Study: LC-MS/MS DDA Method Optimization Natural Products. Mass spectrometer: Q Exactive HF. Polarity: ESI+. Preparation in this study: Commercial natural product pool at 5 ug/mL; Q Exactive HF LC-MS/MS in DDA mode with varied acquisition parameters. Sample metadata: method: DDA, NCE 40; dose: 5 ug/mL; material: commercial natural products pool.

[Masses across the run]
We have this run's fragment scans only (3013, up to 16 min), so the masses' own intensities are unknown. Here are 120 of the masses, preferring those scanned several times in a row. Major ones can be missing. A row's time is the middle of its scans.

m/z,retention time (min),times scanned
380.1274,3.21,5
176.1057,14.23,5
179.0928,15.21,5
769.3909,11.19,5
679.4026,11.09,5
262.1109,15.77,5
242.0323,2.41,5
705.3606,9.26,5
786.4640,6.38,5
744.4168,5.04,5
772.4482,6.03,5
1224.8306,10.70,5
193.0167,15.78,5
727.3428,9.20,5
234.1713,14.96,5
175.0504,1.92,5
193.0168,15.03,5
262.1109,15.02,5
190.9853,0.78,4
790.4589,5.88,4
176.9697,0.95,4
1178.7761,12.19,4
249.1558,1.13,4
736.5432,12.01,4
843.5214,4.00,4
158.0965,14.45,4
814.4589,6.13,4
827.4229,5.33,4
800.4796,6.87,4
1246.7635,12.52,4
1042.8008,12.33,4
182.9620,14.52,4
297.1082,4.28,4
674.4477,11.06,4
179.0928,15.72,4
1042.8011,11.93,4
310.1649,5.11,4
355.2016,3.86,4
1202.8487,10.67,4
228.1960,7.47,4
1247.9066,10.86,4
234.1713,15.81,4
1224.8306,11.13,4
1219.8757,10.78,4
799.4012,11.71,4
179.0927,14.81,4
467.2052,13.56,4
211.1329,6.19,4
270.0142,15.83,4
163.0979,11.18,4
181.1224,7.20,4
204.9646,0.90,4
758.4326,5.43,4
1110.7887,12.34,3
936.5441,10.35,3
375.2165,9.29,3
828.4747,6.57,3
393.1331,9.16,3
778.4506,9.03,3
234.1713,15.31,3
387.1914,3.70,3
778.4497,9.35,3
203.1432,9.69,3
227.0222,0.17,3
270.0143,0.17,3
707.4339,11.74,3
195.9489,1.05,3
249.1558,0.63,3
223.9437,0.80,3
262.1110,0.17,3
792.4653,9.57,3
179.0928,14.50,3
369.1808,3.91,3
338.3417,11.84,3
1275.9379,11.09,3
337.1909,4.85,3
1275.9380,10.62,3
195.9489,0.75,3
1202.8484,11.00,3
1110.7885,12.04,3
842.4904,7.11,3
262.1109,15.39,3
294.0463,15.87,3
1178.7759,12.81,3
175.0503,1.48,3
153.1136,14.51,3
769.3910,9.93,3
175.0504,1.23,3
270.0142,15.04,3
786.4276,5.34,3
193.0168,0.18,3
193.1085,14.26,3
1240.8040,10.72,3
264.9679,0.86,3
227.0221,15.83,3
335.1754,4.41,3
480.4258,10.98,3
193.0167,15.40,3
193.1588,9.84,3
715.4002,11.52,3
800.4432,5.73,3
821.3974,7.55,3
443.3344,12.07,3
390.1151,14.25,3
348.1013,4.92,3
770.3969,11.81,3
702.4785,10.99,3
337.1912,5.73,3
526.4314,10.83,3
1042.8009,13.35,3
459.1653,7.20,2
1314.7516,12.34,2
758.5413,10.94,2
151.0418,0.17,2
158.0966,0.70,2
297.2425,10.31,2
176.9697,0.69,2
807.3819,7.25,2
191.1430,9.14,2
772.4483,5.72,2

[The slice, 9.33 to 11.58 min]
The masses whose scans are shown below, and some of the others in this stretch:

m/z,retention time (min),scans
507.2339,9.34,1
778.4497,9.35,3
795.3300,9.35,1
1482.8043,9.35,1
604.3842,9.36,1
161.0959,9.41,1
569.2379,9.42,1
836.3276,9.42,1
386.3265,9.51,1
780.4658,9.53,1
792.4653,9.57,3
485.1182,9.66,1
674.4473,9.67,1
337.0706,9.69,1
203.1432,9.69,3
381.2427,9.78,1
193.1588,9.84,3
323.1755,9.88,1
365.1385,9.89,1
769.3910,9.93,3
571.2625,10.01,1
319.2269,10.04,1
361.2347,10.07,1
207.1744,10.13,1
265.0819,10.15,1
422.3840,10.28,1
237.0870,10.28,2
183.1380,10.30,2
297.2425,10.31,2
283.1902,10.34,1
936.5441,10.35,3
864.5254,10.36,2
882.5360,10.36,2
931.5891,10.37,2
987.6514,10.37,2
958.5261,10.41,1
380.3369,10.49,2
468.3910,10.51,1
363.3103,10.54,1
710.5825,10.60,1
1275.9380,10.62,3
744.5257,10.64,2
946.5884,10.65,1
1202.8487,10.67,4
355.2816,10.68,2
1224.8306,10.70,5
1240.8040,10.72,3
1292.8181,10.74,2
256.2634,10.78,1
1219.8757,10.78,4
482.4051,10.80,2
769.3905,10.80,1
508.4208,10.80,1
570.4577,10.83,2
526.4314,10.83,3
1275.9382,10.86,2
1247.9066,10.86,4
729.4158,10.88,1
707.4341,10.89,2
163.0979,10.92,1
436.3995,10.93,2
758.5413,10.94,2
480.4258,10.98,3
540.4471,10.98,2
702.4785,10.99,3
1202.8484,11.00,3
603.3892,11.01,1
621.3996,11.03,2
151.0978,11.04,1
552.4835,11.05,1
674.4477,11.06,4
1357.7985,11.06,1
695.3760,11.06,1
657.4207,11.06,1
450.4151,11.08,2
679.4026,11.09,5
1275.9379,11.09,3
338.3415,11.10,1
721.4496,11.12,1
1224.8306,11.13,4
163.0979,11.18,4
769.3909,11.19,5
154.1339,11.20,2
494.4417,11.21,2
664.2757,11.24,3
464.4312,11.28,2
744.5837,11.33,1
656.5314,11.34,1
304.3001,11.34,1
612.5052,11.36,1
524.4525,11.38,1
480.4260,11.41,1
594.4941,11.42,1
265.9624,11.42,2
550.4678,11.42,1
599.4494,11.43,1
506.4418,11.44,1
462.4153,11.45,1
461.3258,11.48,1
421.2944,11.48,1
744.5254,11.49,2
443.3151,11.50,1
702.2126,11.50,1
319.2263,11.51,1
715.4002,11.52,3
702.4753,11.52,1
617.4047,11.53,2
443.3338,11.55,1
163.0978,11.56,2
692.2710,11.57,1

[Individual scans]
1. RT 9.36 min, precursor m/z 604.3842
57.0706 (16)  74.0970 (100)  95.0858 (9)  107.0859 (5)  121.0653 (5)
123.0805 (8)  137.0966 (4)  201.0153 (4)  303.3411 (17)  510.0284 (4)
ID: Candidate ion formulas, none certain: C34H54NO8+ 0.74. Under C34H54NO8+: assigned ions: 123.0805 C8H11O+, 121.0653 C8H9O+, 107.0859 C8H11+, 95.0858 C7H11+, 74.0970 C4H12N+, 57.0706 C4H9+.

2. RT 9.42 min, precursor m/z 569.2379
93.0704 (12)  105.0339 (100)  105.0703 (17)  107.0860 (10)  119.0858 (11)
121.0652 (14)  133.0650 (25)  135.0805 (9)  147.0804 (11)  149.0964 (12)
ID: Ion formula C31H37O10+; adduct and structure open. Estimated probability 1.00. Class: Prenol lipids.
Fragment ions:
- m/z 93.0704 C7H9+
- m/z 105.0339 C7H5O+
- m/z 105.0703 C8H9+
- m/z 107.0860 C8H11+
- m/z 119.0858 C9H11+
- m/z 121.0652 C8H9O+
- m/z 133.0650 C9H9O+
- m/z 135.0805 C9H11O+
- m/z 147.0804 C10H11O+
- m/z 149.0964 C10H13O+

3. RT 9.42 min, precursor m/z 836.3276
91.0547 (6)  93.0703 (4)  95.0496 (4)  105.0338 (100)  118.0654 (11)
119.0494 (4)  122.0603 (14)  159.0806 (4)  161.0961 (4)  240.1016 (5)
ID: Ion formula C47H50NO13+; adduct and structure open. Estimated probability 1.00.
Fragment ions:
- m/z 91.0547 C7H7+
- m/z 105.0338 C7H5O+
- m/z 118.0654 C8H8N+
- m/z 119.0494 C8H7O+
- m/z 122.0603 C7H8NO+
- m/z 159.0806 C11H11O+
- m/z 240.1016 C15H14NO2+

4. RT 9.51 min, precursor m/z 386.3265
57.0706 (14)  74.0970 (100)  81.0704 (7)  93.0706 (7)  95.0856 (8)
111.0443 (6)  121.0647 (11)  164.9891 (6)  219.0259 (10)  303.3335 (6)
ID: Ion formula C22H44NO4+; adduct and structure open. Estimated probability 0.97.
Fragment ions:
- m/z 57.0706 C4H9+
- m/z 74.0970 C4H12N+
- m/z 81.0704 C6H9+
- m/z 93.0706 C7H9+
- m/z 95.0856 C7H11+
- m/z 111.0443 C6H7O2+
- m/z 121.0647 C8H9O+

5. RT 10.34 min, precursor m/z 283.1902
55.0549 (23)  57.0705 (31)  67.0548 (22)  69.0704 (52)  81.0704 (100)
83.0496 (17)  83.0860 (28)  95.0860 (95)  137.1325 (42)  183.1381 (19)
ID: Ion C16H27O4+, likely [M+H]+ of C16H26O4; structure open. Estimated probability 0.91.
Fragment ions:
- m/z 55.0549 C4H7+
- m/z 57.0705 C4H9+
- m/z 67.0548 C5H7+
- m/z 69.0704 C5H9+
- m/z 81.0704 C6H9+
- m/z 83.0496 C5H7O+
- m/z 83.0860 C6H11+
- m/z 95.0860 C7H11+ (C9H16O4 lost)
- m/z 137.1325 C10H17+ (C6H10O4 lost)
- m/z 183.1381 C11H19O2+ (C5H8O2 lost)

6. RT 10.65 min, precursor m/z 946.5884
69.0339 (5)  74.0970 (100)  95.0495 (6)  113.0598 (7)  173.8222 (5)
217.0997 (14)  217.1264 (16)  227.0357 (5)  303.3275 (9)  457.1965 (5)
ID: Low-mass fragments fit 113.0598 C6H9O2+, 95.0495 C6H7O+, 74.0970 C4H12N+, 69.0339 C4H5O+.

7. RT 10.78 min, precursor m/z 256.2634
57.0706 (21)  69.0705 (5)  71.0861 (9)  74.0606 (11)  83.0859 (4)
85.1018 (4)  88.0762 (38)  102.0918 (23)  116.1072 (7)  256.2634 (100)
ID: [M+H]+ of Palmitamide (C16H33NO); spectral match. C(CCCCCCCCCCCCCC)C(N)=O Lipid shorthand: FA 16:0 amide. Branching and double-bond position are not determined by this spectrum. Belongs to Lipids and lipid-like molecules / Fatty Acyls.
Fragment ions:
- m/z 57.0706 C4H9+ (C12H25NO lost)
- m/z 69.0705 C5H9+ (C11H25NO lost)
- m/z 71.0861 C5H11+ (C11H23NO lost)
- m/z 74.0606 C3H8NO+ (C13H26 lost)
- m/z 83.0859 C6H11+ (C10H23NO lost)
- m/z 85.1018 C6H13+ (C10H21NO lost)
- m/z 88.0762 C4H10NO+ (C12H24 lost)
- m/z 102.0918 C5H12NO+ (C11H22 lost)
- m/z 116.1072 C6H14NO+ (C10H20 lost)
- m/z 256.2634 C16H34NO+ precursor

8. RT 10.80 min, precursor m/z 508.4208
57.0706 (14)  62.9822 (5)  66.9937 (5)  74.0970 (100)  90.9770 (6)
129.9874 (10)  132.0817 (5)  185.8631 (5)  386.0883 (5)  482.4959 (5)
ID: Ion formula C27H58NO7+; adduct and structure open. This ion alone may not settle the call. Estimated probability 0.95.
Fragment ions:
- m/z 57.0706 C4H9+
- m/z 74.0970 C4H12N+
- m/z 132.0817 C9H10N+

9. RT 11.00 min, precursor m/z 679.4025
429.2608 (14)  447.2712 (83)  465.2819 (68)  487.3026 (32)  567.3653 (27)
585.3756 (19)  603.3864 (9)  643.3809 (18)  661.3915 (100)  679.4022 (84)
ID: Tentatively Monensin B, COC(C(C)C(=O)O)C(C)C1OC2(CCC(C)(C3CCC(C)(C4OC(C5OC(O)(CO)C(C)CC5C)CC4C)O3)O2)CC(O)C1C or a related isomer (C35H60O11, [M+Na]+). Estimated probability 0.52. Class: Fatty Acyls.
Fragment ions:
- m/z 429.2608 C24H38NaO5+
- m/z 447.2712 C24H40NaO6+
- m/z 465.2819 C24H42NaO7+
- m/z 487.3026 C27H44NaO6+ (C8H16O5 lost)
- m/z 585.3756 C33H54NaO7+ (C2H6O4 lost)
- m/z 603.3864 C33H56NaO8+ (C2H4O3 lost)
- m/z 661.3915 C35H58NaO10+ (H2O lost)
- m/z 679.4022 C35H60NaO11+ precursor
Structure candidates for C35H60O11 [M+Na]+, most likely first:
- Monensin B, COC(C(C)C(=O)O)C(C)C1OC2(CCC(C)(C3CCC(C)(C4OC(C5OC(O)(CO)C(C)CC5C)CC4C)O3)O2)CC(O)C1C (43%)
- none of these (57%)

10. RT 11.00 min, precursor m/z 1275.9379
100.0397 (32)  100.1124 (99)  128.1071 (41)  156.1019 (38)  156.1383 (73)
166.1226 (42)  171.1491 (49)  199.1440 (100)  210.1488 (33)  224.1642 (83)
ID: Tentatively CC=CCC(C)C(O)C1C(=O)NC(CC)C(=O)N(C)C(CC(C)C)C(=O)N(C)C(CC(C)C)C(=O)NC(C(C)C)C(=O)N(C)C(CC(C)C)C(=O)NC(C)C(=O)NC(C)C(=O)N(C)C(CC(C)C)C(=O)N(C)C(CC(C)C)C(=O)N(C)C(C(C)C)C(=O)N1C or a related isomer (C66H119N11O12, [M+NH4]+). Estimated probability 0.52.
Fragment ions:
- m/z 100.0397 C4H6NO2+
- m/z 100.1124 C6H14N+
- m/z 128.1071 C7H14NO+
- m/z 156.1019 C8H14NO2+
- m/z 156.1383 C9H18NO+
- m/z 166.1226 C10H16NO+
- m/z 171.1491 C9H19N2O+
- m/z 199.1440 C10H19N2O2+
- m/z 210.1488 C12H20NO2+
- m/z 224.1642 C13H22NO2+

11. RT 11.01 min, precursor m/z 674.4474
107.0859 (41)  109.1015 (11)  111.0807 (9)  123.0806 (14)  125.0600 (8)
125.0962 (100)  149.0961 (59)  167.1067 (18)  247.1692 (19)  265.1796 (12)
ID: Comes out with scan 9, and the two masses fit one molecule, C35H60O11, as [M+Na]+ there and [M+NH4]+ here. Tentatively Monensin B, COC(C(C)C(=O)O)C(C)C1OC2(CCC(C)(C3CCC(C)(C4OC(C5OC(O)(CO)C(C)CC5C)CC4C)O3)O2)CC(O)C1C or a related isomer (C35H60O11, [M+NH4]+). Estimated probability 0.52. Class: Fatty Acyls.
Fragment ions:
- m/z 107.0859 C8H11+
- m/z 109.1015 C8H13+
- m/z 111.0807 C7H11O+
- m/z 123.0806 C8H11O+
- m/z 125.0600 C7H9O2+
- m/z 125.0962 C8H13O+
- m/z 149.0961 C10H13O+
- m/z 167.1067 C10H15O2+
- m/z 247.1692 C16H23O2+
- m/z 265.1796 C16H25O3+
Structure candidates for C35H60O11 [M+NH4]+, most likely first:
- Monensin B, COC(C(C)C(=O)O)C(C)C1OC2(CCC(C)(C3CCC(C)(C4OC(C5OC(O)(CO)C(C)CC5C)CC4C)O3)O2)CC(O)C1C (40%)
- CCC1(C2OC(C3OC(O)(CO)C(C)CC3C)CC2C)CCC(C2(C)CCC3(CC(O)C(C)C(C(C)C(O)C(C)C(=O)O)O3)O2)O1 (5%)
- none of these (55%)

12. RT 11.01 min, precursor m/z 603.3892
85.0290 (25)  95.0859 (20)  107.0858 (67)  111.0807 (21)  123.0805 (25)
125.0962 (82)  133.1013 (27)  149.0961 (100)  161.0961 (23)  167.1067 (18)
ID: Best ion formula, uncertain: C35H55O8+. Estimated probability 0.78.
Fragment ions:
- m/z 85.0290 C4H5O2+
- m/z 95.0859 C7H11+
- m/z 107.0858 C8H11+
- m/z 111.0807 C7H11O+
- m/z 123.0805 C8H11O+
- m/z 125.0962 C8H13O+
- m/z 133.1013 C10H13+
- m/z 149.0961 C10H13O+
- m/z 161.0961 C11H13O+
- m/z 167.1067 C10H15O2+

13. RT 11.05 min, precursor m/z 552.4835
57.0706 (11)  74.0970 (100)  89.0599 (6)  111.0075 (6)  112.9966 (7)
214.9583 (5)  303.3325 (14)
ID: Best ion formula, uncertain: C30H66NO7+. This spectrum alone may not be enough to confirm it. Estimated probability 0.64.
Fragment ions:
- m/z 57.0706 C4H9+
- m/z 111.0075 C5H3O3+

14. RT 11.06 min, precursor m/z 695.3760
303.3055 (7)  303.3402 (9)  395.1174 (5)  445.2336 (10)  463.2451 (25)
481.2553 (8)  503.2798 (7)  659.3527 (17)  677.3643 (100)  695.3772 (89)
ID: Comes out with scan 9, and the two masses fit one molecule, C35H60O11, as [M+Na]+ there and [M+K]+ here. The ion is then C35H60KO11+.

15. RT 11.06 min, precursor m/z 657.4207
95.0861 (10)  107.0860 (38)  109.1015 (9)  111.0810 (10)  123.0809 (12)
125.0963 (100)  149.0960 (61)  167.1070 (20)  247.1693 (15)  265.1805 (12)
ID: Appears at about the same time as scan 9, and the two masses fit one molecule, C35H60O11, as [M+Na]+ there and [M+H]+ here. Tentatively Monensin B, COC(C(C)C(=O)O)C(C)C1OC2(CCC(C)(C3CCC(C)(C4OC(C5OC(O)(CO)C(C)CC5C)CC4C)O3)O2)CC(O)C1C or a related isomer (C35H60O11, [M+H]+). Estimated probability 0.50. Class: Fatty Acyls.
Fragment ions:
- m/z 95.0861 C7H11+
- m/z 107.0860 C8H11+
- m/z 109.1015 C8H13+
- m/z 111.0810 C7H11O+
- m/z 123.0809 C8H11O+
- m/z 125.0963 C8H13O+
- m/z 149.0960 C10H13O+
- m/z 167.1070 C10H15O2+
- m/z 247.1693 C16H23O2+
- m/z 265.1805 C16H25O3+
Structure candidates for C35H60O11 [M+H]+, most likely first:
- Monensin B, COC(C(C)C(=O)O)C(C)C1OC2(CCC(C)(C3CCC(C)(C4OC(C5OC(O)(CO)C(C)CC5C)CC4C)O3)O2)CC(O)C1C (28%)
- CCC1(C2OC(C3OC(O)(CO)C(C)CC3C)CC2C)CCC(C2(C)CCC3(CC(O)C(C)C(C(C)C(O)C(C)C(=O)O)O3)O2)O1 (3%)
- none of these (69%)

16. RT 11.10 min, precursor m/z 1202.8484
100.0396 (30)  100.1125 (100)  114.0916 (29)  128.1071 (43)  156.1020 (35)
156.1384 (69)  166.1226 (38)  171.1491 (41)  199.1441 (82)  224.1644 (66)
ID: Ion formula C62H112N11O12+; adduct and structure open. Estimated probability 1.00. Class: Peptidomimetics.
Fragment ions:
- m/z 100.0396 C4H6NO2+
- m/z 100.1125 C6H14N+
- m/z 114.0916 C6H12NO+
- m/z 128.1071 C7H14NO+
- m/z 156.1020 C8H14NO2+
- m/z 156.1384 C9H18NO+
- m/z 166.1226 C10H16NO+
- m/z 171.1491 C9H19N2O+
- m/z 199.1441 C10H19N2O2+
- m/z 224.1644 C13H22NO2+

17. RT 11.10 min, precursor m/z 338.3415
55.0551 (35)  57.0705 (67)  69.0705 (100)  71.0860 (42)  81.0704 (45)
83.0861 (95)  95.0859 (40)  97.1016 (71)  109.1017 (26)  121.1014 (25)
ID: Probably FA 22:1 amide, C22H43NO, as [M+H]+. Estimated probability 0.84.
Fragment ions:
- m/z 55.0551 C4H7+
- m/z 57.0705 C4H9+
- m/z 69.0705 C5H9+
- m/z 71.0860 C5H11+
- m/z 81.0704 C6H9+
- m/z 83.0861 C6H11+
- m/z 95.0859 C7H11+
- m/z 97.1016 C7H13+
- m/z 109.1017 C8H13+
- m/z 121.1014 C9H13+

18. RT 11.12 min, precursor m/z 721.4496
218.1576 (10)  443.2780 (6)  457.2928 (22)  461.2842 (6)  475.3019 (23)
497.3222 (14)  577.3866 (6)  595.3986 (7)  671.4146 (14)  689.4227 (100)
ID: Ion C38H66NaO11+, likely [M+Na]+ of C38H66O11; structure open. Estimated probability 0.92.
Fragment ions:
- m/z 443.2780 C25H40NaO5+
- m/z 457.2928 C26H42NaO5+
- m/z 689.4227 C37H62NaO10+ (CH4O lost)

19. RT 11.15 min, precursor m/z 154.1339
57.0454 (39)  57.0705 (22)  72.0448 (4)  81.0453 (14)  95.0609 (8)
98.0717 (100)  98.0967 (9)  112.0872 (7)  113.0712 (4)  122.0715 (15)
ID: Ion C8H16N3+, likely [M+H]+ of C8H15N3; structure open. Estimated probability 0.94.
Fragment ions:
- m/z 57.0454 C2H5N2+ (C6H11N lost)
- m/z 57.0705 C4H9+ (C4H7N3 lost)
- m/z 81.0453 C4H5N2+ (C4H11N lost)
- m/z 95.0609 C5H7N2+ (C3H9N lost)
- m/z 98.0717 C4H8N3+ (C4H8 lost)
- m/z 98.0967 C6H12N+ (C2H4N2 lost)
- m/z 112.0872 C5H10N3+ (C3H6 lost)

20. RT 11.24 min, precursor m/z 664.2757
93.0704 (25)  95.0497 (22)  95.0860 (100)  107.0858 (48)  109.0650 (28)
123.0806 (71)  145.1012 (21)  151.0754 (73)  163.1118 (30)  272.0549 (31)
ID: Ion formula C36H42NO11+; adduct and structure open. Estimated probability 0.93.
Fragment ions:
- m/z 93.0704 C7H9+
- m/z 95.0497 C6H7O+
- m/z 95.0860 C7H11+
- m/z 107.0858 C8H11+
- m/z 109.0650 C7H9O+
- m/z 123.0806 C8H11O+
- m/z 145.1012 C11H13+
- m/z 151.0754 C9H11O2+
- m/z 163.1118 C11H15O+
- m/z 272.0549 C14H10NO5+

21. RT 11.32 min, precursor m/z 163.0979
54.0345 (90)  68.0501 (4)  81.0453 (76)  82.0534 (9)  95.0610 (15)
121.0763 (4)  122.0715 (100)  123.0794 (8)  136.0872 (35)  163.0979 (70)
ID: Ion formula C8H11N4+; adduct and structure open. Estimated probability 1.00.
Fragment ions:
- m/z 54.0345 C3H4N+ (C5H7N3 lost)
- m/z 68.0501 C4H6N+ (C4H5N3 lost)
- m/z 81.0453 C4H5N2+ (C4H6N2 lost)
- m/z 95.0610 C5H7N2+ (C3H4N2 lost)
- m/z 121.0763 C7H9N2+ (CH2N2 lost)
- m/z 122.0715 C6H8N3+ (C2H3N lost)
- m/z 136.0872 C7H10N3+ (HCN lost)
- m/z 163.0979 C8H11N4+ precursor

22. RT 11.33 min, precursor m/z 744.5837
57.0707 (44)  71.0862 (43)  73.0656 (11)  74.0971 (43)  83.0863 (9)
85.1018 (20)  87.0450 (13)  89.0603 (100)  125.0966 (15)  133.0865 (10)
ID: Ion formula C38H82NO12+; adduct and structure open. Estimated probability 0.92. Class: Organooxygen compounds.
Fragment ions:
- m/z 57.0707 C4H9+
- m/z 71.0862 C5H11+
- m/z 73.0656 C4H9O+
- m/z 83.0863 C6H11+
- m/z 85.1018 C6H13+
- m/z 87.0450 C4H7O2+
- m/z 89.0603 C4H9O2+
- m/z 125.0966 C8H13O+
- m/z 133.0865 C6H13O3+

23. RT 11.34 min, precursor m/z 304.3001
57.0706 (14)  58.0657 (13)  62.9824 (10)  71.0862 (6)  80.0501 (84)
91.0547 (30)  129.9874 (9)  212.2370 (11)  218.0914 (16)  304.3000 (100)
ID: Cetylpyridinium, CCCCCCCCCCCCCCCC[n+]1ccccc1 or a close isomer (C21H38N, [M]+). Estimated probability 0.90. Class: Pyridines and derivatives.
Fragment ions:
- m/z 57.0706 C4H9+
- m/z 58.0657 C3H8N+
- m/z 71.0862 C5H11+
- m/z 80.0501 C5H6N+
- m/z 91.0547 C7H7+
- m/z 212.2370 C14H30N+ (C7H8 lost)
- m/z 304.3000 C21H38N+ precursor

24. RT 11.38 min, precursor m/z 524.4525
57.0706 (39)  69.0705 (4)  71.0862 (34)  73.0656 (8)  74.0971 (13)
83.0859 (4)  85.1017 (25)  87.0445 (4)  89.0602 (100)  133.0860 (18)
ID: Tentatively CCCCCCCCCCCCCCCCOCCOCCOCCOCCOCCOCCO or a related isomer (C28H58O7, [M+NH4]+). Estimated probability 0.67. Class: Organooxygen compounds.
Fragment ions:
- m/z 57.0706 C4H9+
- m/z 69.0705 C5H9+
- m/z 71.0862 C5H11+
- m/z 73.0656 C4H9O+
- m/z 85.1017 C6H13+

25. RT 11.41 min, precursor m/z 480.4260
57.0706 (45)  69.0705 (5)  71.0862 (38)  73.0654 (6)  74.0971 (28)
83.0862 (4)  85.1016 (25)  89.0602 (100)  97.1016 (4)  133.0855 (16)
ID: Ion formula C26H58NO6+; adduct and structure open. Estimated probability 0.98. Class: Organooxygen compounds.
Fragment ions:
- m/z 57.0706 C4H9+
- m/z 69.0705 C5H9+
- m/z 71.0862 C5H11+
- m/z 73.0654 C4H9O+
- m/z 83.0862 C6H11+
- m/z 85.1016 C6H13+
- m/z 97.1016 C7H13+

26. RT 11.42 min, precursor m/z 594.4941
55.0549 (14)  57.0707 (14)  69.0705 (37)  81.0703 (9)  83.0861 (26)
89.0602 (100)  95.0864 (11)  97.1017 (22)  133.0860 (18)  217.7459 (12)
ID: Tentatively CCCCCCCCC=CCCCCCCCCOCCOCCOCCOCCOCCOCCOCCO or a related isomer (C32H64O8, [M+NH4]+). Estimated probability 0.60. Class: Organooxygen compounds.
Fragment ions:
- m/z 55.0549 C4H7+
- m/z 57.0707 C4H9+
- m/z 69.0705 C5H9+
- m/z 81.0703 C6H9+
- m/z 83.0861 C6H11+
- m/z 95.0864 C7H11+
- m/z 97.1017 C7H13+

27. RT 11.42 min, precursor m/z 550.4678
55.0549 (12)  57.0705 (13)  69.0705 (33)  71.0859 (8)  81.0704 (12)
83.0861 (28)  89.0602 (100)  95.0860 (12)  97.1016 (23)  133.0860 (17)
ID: Tentatively CCCCCCCCC=CCCCCCCCCOCCOCCOCCOCCOCCOCCO or a related isomer (C30H60O7, [M+NH4]+). Estimated probability 0.63. Class: Organooxygen compounds.
Fragment ions:
- m/z 55.0549 C4H7+
- m/z 57.0705 C4H9+
- m/z 69.0705 C5H9+
- m/z 71.0859 C5H11+
- m/z 81.0704 C6H9+
- m/z 83.0861 C6H11+
- m/z 95.0860 C7H11+
- m/z 97.1016 C7H13+

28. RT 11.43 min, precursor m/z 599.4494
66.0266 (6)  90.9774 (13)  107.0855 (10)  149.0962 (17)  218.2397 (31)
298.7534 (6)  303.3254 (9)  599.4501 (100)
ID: Appears at about the same time as scan 26, and the two masses fit one molecule, C32H64O8, as [M+NH4]+ there and [M+Na]+ here. That would make the ion C32H64NaO8+.

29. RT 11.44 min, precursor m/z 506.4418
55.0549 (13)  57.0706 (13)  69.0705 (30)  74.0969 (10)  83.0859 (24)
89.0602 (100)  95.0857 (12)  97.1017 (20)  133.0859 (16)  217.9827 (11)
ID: Tentatively CCCCCCCCC=CCCCCCCCCOCCOCCOCCOCCOCCO or a related isomer (C28H56O6, [M+NH4]+). Estimated probability 0.60. Class: Organooxygen compounds.
Fragment ions:
- m/z 55.0549 C4H7+
- m/z 57.0706 C4H9+
- m/z 69.0705 C5H9+
- m/z 83.0859 C6H11+
- m/z 95.0857 C7H11+
- m/z 97.1017 C7H13+

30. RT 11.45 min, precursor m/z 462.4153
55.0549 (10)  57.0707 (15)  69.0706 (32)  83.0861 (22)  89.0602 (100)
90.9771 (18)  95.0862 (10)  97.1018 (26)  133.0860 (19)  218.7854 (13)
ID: Tentatively 2-[2-[2-(2-octadec-9-enoxyethoxy)ethoxy]ethoxy]ethanol, CCCCCCCCC=CCCCCCCCCOCCOCCOCCOCCO or a related isomer (C26H52O5, [M+NH4]+). Estimated probability 0.60. Class: Organooxygen compounds.
Fragment ions:
- m/z 55.0549 C4H7+
- m/z 57.0707 C4H9+
- m/z 69.0706 C5H9+
- m/z 83.0861 C6H11+
- m/z 95.0862 C7H11+
- m/z 97.1018 C7H13+

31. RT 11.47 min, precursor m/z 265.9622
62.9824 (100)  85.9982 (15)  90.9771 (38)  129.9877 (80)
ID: Likely inorganic or metal-containing ion. Estimated probability 0.80.

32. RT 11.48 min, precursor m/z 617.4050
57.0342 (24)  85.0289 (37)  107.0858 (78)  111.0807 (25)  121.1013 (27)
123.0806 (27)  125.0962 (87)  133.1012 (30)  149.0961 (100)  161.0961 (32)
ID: Best ion formula, uncertain: C36H57O8+. Estimated probability 0.58.
Fragment ions:
- m/z 57.0342 C3H5O+
- m/z 85.0289 C4H5O2+
- m/z 107.0858 C8H11+
- m/z 111.0807 C7H11O+
- m/z 121.1013 C9H13+
- m/z 123.0806 C8H11O+
- m/z 125.0962 C8H13O+
- m/z 133.1012 C10H13+
- m/z 149.0961 C10H13O+
- m/z 161.0961 C11H13O+

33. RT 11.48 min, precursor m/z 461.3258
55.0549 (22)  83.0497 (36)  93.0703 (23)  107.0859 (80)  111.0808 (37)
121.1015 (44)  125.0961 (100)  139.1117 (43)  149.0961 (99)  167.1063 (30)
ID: Best ion formula, uncertain: C28H45O5+. Estimated probability 0.78.
Fragment ions:
- m/z 55.0549 C4H7+
- m/z 83.0497 C5H7O+
- m/z 93.0703 C7H9+
- m/z 107.0859 C8H11+
- m/z 111.0808 C7H11O+
- m/z 121.1015 C9H13+
- m/z 125.0961 C8H13O+
- m/z 139.1117 C9H15O+
- m/z 149.0961 C10H13O+
- m/z 167.1063 C10H15O2+

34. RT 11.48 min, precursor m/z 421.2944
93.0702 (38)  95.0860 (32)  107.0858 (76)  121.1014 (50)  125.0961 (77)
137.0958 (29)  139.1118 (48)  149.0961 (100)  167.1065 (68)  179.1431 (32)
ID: Best ion formula, uncertain: C25H41O5+. Estimated probability 0.76.
Fragment ions:
- m/z 93.0702 C7H9+
- m/z 95.0860 C7H11+
- m/z 107.0858 C8H11+
- m/z 121.1014 C9H13+
- m/z 125.0961 C8H13O+
- m/z 137.0958 C9H13O+
- m/z 139.1118 C9H15O+
- m/z 149.0961 C10H13O+
- m/z 167.1065 C10H15O2+
- m/z 179.1431 C12H19O+

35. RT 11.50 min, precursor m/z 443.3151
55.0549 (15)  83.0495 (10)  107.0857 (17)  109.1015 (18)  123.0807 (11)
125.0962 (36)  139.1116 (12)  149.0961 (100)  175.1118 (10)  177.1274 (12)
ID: Ion formula C28H43O4+; adduct and structure open. Estimated probability 0.92.
Fragment ions:
- m/z 55.0549 C4H7+
- m/z 83.0495 C5H7O+
- m/z 107.0857 C8H11+
- m/z 109.1015 C8H13+
- m/z 123.0807 C8H11O+
- m/z 125.0962 C8H13O+
- m/z 139.1116 C9H15O+
- m/z 149.0961 C10H13O+
- m/z 175.1118 C12H15O+
- m/z 177.1274 C12H17O+

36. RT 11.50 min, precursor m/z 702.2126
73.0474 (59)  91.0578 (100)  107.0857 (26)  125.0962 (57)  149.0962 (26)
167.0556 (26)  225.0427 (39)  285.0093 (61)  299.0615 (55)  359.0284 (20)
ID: Likely siloxane background ion. Estimated probability 0.95.

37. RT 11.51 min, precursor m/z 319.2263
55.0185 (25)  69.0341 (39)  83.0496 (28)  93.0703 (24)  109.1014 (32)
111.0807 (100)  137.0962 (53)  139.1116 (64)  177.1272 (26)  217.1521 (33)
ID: Ion formula C20H31O3+; adduct and structure open. Estimated probability 0.99.
Fragment ions:
- m/z 55.0185 C3H3O+
- m/z 69.0341 C4H5O+
- m/z 83.0496 C5H7O+
- m/z 93.0703 C7H9+
- m/z 109.1014 C8H13+
- m/z 111.0807 C7H11O+
- m/z 137.0962 C9H13O+ (C11H18O2 lost)
- m/z 139.1116 C9H15O+ (C11H16O2 lost)
- m/z 177.1272 C12H17O+ (C8H14O2 lost)

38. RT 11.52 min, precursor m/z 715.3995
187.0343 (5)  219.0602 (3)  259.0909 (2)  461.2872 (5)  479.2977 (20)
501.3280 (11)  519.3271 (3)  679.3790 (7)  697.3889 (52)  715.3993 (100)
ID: Mass differences fit H2O to 697.3889, 2 H2O to 679.3790.

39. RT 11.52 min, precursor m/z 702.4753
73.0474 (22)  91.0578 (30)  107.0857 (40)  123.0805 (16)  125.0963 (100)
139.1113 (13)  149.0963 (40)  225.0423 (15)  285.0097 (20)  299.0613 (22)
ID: Ion C37H68NO11+, likely [M+NH4]+ of C37H64O11; structure open. Estimated probability 0.94. Class: Fatty Acyls.
Fragment ions:
- m/z 107.0857 C8H11+
- m/z 123.0805 C8H11O+
- m/z 125.0963 C8H13O+
- m/z 139.1113 C9H15O+
- m/z 149.0963 C10H13O+
- m/z 225.0423 C13H7NO3+•
- m/z 299.0613 C9H15O11+
Structure candidates for C37H64O11 [M+NH4]+, most likely first:
- CCC1(C2OC(C3OC(O)(CO)C(C)CC3C)CC2C)CCC(C2(C)CCC3(CC(O)C(C)C(C(C)C(OC)C(C)C(=O)OC)O3)O2)O1 (8%)
- CCC1(C2OC(C3OC(CO)(OC)C(C)CC3C)CC2C)CCC(C2(C)CCC3(CC(O)C(C)C(C(C)C(OC)C(C)C(=O)O)O3)O2)O1 (5%)
- CCC1(C2CCC(CC)(C3OC(C4OC(O)(CO)C(C)CC4C)CC3C)O2)CCC2(CC(O)C(C)C(C(C)C(OC)C(C)C(=O)O)O2)O1 (5%)
- Kijimicin, CCC(O)C1(C)CC(C)C(O)(C2CC(C)C(C3(C)CCC(C4CCC5(O4)OC(C(C)C(OC)C(C)C(=O)O)C(C)C(OC)C5C)O3)O2)O1 (4%)
- none of these (78%)

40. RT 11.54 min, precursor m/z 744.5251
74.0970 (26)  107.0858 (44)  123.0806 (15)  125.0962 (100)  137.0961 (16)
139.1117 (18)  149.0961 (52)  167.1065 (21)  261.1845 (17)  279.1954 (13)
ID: Ion formula C40H74NO11+; adduct and structure open. Estimated probability 0.97.
Fragment ions:
- m/z 107.0858 C8H11+
- m/z 123.0806 C8H11O+
- m/z 125.0962 C8H13O+
- m/z 137.0961 C9H13O+
- m/z 139.1117 C9H15O+
- m/z 149.0961 C10H13O+
- m/z 167.1065 C10H15O2+
- m/z 261.1845 C17H25O2+
- m/z 279.1954 C17H27O3+

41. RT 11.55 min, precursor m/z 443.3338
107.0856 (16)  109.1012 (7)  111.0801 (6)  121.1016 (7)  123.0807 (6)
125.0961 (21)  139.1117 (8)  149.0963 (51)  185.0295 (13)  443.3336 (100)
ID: Low-mass fragments fit 149.0963 C10H13O+, 139.1117 C9H15O+, 125.0961 C8H13O+, 123.0807 C8H11O+, 121.1016 C9H13+, 111.0801 C7H11O+, 109.1012 C8H13+, 107.0856 C8H11+.

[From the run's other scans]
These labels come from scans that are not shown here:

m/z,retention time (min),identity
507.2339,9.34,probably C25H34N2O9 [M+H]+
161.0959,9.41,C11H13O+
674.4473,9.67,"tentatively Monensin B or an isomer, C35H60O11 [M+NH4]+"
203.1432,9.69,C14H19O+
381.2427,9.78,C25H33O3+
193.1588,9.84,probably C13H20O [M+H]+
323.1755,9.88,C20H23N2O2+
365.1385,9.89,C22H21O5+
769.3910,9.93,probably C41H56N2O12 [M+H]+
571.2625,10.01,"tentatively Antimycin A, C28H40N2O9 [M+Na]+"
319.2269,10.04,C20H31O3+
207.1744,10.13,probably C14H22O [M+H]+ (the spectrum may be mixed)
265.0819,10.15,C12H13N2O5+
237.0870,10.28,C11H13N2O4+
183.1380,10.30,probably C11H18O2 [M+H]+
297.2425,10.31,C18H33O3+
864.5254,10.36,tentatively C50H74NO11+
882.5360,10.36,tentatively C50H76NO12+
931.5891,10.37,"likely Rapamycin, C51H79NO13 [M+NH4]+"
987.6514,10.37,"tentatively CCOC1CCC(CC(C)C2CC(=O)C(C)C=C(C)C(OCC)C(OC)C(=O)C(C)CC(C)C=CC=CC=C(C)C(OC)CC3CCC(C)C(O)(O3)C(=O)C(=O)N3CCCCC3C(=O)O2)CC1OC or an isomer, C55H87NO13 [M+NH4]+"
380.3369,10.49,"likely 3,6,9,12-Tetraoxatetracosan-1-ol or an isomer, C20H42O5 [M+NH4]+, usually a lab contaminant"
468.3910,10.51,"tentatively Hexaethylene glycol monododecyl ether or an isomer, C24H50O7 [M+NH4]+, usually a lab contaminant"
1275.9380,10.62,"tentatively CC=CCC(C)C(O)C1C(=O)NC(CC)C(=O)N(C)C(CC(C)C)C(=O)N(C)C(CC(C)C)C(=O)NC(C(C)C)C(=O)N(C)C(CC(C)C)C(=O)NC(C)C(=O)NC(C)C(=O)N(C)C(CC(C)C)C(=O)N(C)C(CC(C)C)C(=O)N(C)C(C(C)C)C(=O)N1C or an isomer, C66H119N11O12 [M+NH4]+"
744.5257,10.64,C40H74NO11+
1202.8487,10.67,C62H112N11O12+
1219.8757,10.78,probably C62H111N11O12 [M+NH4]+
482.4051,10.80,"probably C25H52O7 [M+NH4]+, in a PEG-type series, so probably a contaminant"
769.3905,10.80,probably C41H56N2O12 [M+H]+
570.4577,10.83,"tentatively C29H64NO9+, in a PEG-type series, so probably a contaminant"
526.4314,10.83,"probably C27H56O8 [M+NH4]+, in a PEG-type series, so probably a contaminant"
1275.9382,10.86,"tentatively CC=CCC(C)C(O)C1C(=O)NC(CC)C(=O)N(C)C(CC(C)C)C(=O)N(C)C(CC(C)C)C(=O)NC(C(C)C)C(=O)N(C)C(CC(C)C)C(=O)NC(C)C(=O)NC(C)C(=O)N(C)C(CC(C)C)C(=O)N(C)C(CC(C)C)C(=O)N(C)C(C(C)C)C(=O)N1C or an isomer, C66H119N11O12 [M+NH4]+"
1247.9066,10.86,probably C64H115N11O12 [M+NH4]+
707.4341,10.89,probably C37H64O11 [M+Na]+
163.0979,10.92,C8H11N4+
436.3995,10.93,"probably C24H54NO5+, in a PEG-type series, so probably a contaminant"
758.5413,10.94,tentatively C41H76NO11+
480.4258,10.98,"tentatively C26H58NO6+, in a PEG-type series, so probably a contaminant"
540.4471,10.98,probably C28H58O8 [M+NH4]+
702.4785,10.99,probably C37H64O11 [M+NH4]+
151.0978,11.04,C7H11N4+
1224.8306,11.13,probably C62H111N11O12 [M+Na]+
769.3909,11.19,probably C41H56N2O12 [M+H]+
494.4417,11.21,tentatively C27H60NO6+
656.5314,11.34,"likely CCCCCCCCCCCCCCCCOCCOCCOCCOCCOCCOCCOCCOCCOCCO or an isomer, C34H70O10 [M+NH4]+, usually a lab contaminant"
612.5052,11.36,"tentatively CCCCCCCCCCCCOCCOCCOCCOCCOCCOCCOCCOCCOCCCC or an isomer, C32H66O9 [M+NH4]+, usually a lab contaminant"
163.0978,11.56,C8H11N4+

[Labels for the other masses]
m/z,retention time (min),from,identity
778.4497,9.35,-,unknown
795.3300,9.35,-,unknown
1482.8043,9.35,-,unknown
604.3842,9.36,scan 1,unknown
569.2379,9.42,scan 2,C31H37O10+
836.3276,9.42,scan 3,C47H50NO13+
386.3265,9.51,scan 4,C22H44NO4+
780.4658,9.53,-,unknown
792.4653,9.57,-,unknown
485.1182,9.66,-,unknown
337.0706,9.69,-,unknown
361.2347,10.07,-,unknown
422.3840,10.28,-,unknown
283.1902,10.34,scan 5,probably C16H26O4 [M+H]+
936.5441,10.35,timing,probably [M+Na]+ of the molecule that gives 931.5891 (likely Rapamycin)
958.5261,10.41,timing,probably [M+2Na-H]+ of the molecule that gives 931.5891 (likely Rapamycin)
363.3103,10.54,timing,"probably [M+H]+ of the molecule that gives 380.3369 (likely 3,6,9,12-Tetraoxatetracosan-1-ol or an isomer), usually a lab contaminant"
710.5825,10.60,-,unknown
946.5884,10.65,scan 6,unknown
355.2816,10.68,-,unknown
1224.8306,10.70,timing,probably [M+Na]+ of the molecule that gives 1219.8757 (C62H111N11O12)
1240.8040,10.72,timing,probably [M+K]+ of the molecule that gives 1219.8757 (C62H111N11O12)
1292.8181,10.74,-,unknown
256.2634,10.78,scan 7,"putatively Palmitamide or an isomer, C16H33NO [M+H]+, usually a lab contaminant"
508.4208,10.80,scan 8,probably C27H58NO7+
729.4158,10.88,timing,probably [M+2Na-H]+ of the molecule that gives 707.4341 (C37H64O11)
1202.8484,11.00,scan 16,C62H112N11O12+
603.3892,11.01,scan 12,tentatively C35H55O8+
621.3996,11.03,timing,probably [M+H-2H2O]+ of the molecule that gives 657.4207 (tentatively Monensin B or an isomer)
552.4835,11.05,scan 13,tentatively C30H66NO7+
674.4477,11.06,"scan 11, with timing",probably [M+NH4]+ of the molecule that gives 657.4207 (tentatively Monensin B or an isomer)
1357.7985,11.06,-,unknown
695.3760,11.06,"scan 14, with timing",probably [M+K]+ of the molecule that gives 657.4207 (tentatively Monensin B or an isomer)
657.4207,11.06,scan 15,"tentatively Monensin B or an isomer, C35H60O11 [M+H]+"
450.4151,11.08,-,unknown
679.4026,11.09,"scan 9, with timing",probably [M+Na]+ of the molecule that gives 657.4207 (tentatively Monensin B or an isomer)
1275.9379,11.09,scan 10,"tentatively CC=CCC(C)C(O)C1C(=O)NC(CC)C(=O)N(C)C(CC(C)C)C(=O)N(C)C(CC(C)C)C(=O)NC(C(C)C)C(=O)N(C)C(CC(C)C)C(=O)NC(C)C(=O)NC(C)C(=O)N(C)C(CC(C)C)C(=O)N(C)C(CC(C)C)C(=O)N(C)C(C(C)C)C(=O)N1C or an isomer, C66H119N11O12 [M+NH4]+"
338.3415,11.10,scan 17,"likely FA 22:1 amide, C22H43NO [M+H]+, usually a lab contaminant"
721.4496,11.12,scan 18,probably C38H66O11 [M+Na]+
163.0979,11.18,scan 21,C8H11N4+
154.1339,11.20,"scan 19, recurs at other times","probably C8H15N3 [M+H]+ (perhaps background, or a peak's tail)"
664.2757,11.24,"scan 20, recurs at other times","C36H42NO11+ (perhaps background, or a peak's tail)"
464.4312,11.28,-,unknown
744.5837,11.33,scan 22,C38H82NO12+
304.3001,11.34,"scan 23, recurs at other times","Cetylpyridinium or an isomer, C21H38N [M]+, usually a lab contaminant (perhaps background, or a peak's tail)"
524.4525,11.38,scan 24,"tentatively CCCCCCCCCCCCCCCCOCCOCCOCCOCCOCCOCCO or an isomer, C28H58O7 [M+NH4]+, usually a lab contaminant"
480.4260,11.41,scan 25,"C26H58NO6+, in a PEG-type series, so probably a contaminant"
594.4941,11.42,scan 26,"tentatively CCCCCCCCC=CCCCCCCCCOCCOCCOCCOCCOCCOCCOCCO or an isomer, C32H64O8 [M+NH4]+, usually a lab contaminant"
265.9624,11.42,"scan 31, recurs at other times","probably an inorganic or metal-containing ion (perhaps background, or a peak's tail)"
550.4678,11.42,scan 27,"tentatively CCCCCCCCC=CCCCCCCCCOCCOCCOCCOCCOCCOCCO or an isomer, C30H60O7 [M+NH4]+, usually a lab contaminant"
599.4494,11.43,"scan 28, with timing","probably [M+Na]+ of the molecule that gives 594.4941 (tentatively CCCCCCCCC=CCCCCCCCCOCCOCCOCCOCCOCCOCCOCCO or an isomer), usually a lab contaminant"
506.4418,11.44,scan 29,"tentatively CCCCCCCCC=CCCCCCCCCOCCOCCOCCOCCOCCO or an isomer, C28H56O6 [M+NH4]+, usually a lab contaminant"
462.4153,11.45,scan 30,"tentatively 2-[2-[2-(2-octadec-9-enoxyethoxy)ethoxy]ethoxy]ethanol or an isomer, C26H52O5 [M+NH4]+, usually a lab contaminant"
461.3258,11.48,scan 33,tentatively C28H45O5+
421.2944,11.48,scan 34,tentatively C25H41O5+
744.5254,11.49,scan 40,C40H74NO11+
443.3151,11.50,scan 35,C28H43O4+
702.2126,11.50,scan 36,probably a siloxane background ion
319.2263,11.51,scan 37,C20H31O3+
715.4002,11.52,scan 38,unknown
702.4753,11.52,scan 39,probably C37H64O11 [M+NH4]+
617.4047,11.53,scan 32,tentatively C36H57O8+
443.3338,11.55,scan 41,unknown
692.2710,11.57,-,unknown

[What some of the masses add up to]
- At 10.37 min, 3 masses probably come from one molecule, likely Rapamycin (C51H79NO13): 931.5891 [M+NH4]+, 936.5441 [M+Na]+ and 958.5261 [M+2Na-H]+.
- At 10.49 min, 2 masses probably come from one molecule, likely 3,6,9,12-Tetraoxatetracosan-1-ol or an isomer (C20H42O5), usually a lab contaminant: 380.3369 [M+NH4]+ and 363.3103 [M+H]+.
- At 10.78 min, 3 masses probably come from one molecule, C62H111N11O12: 1219.8757 [M+NH4]+, 1224.8306 [M+Na]+ and 1240.8040 [M+K]+.
- At 10.89 min, 2 masses probably come from one molecule, C37H64O11: 707.4341 [M+Na]+ and 729.4158 [M+2Na-H]+.
- At 11.06 min, 5 masses probably come from one molecule, tentatively Monensin B or an isomer (C35H60O11): 657.4207 [M+H]+, 679.4026 [M+Na]+, 674.4477 [M+NH4]+, 695.3760 [M+K]+ and 621.3996 [M+H-2H2O]+.
- At 11.42 min, 2 masses probably come from one molecule, tentatively CCCCCCCCC=CCCCCCCCCOCCOCCOCCOCCOCCOCCOCCO or an isomer (C32H64O8), usually a lab contaminant: 594.4941 [M+NH4]+ and 599.4494 [M+Na]+.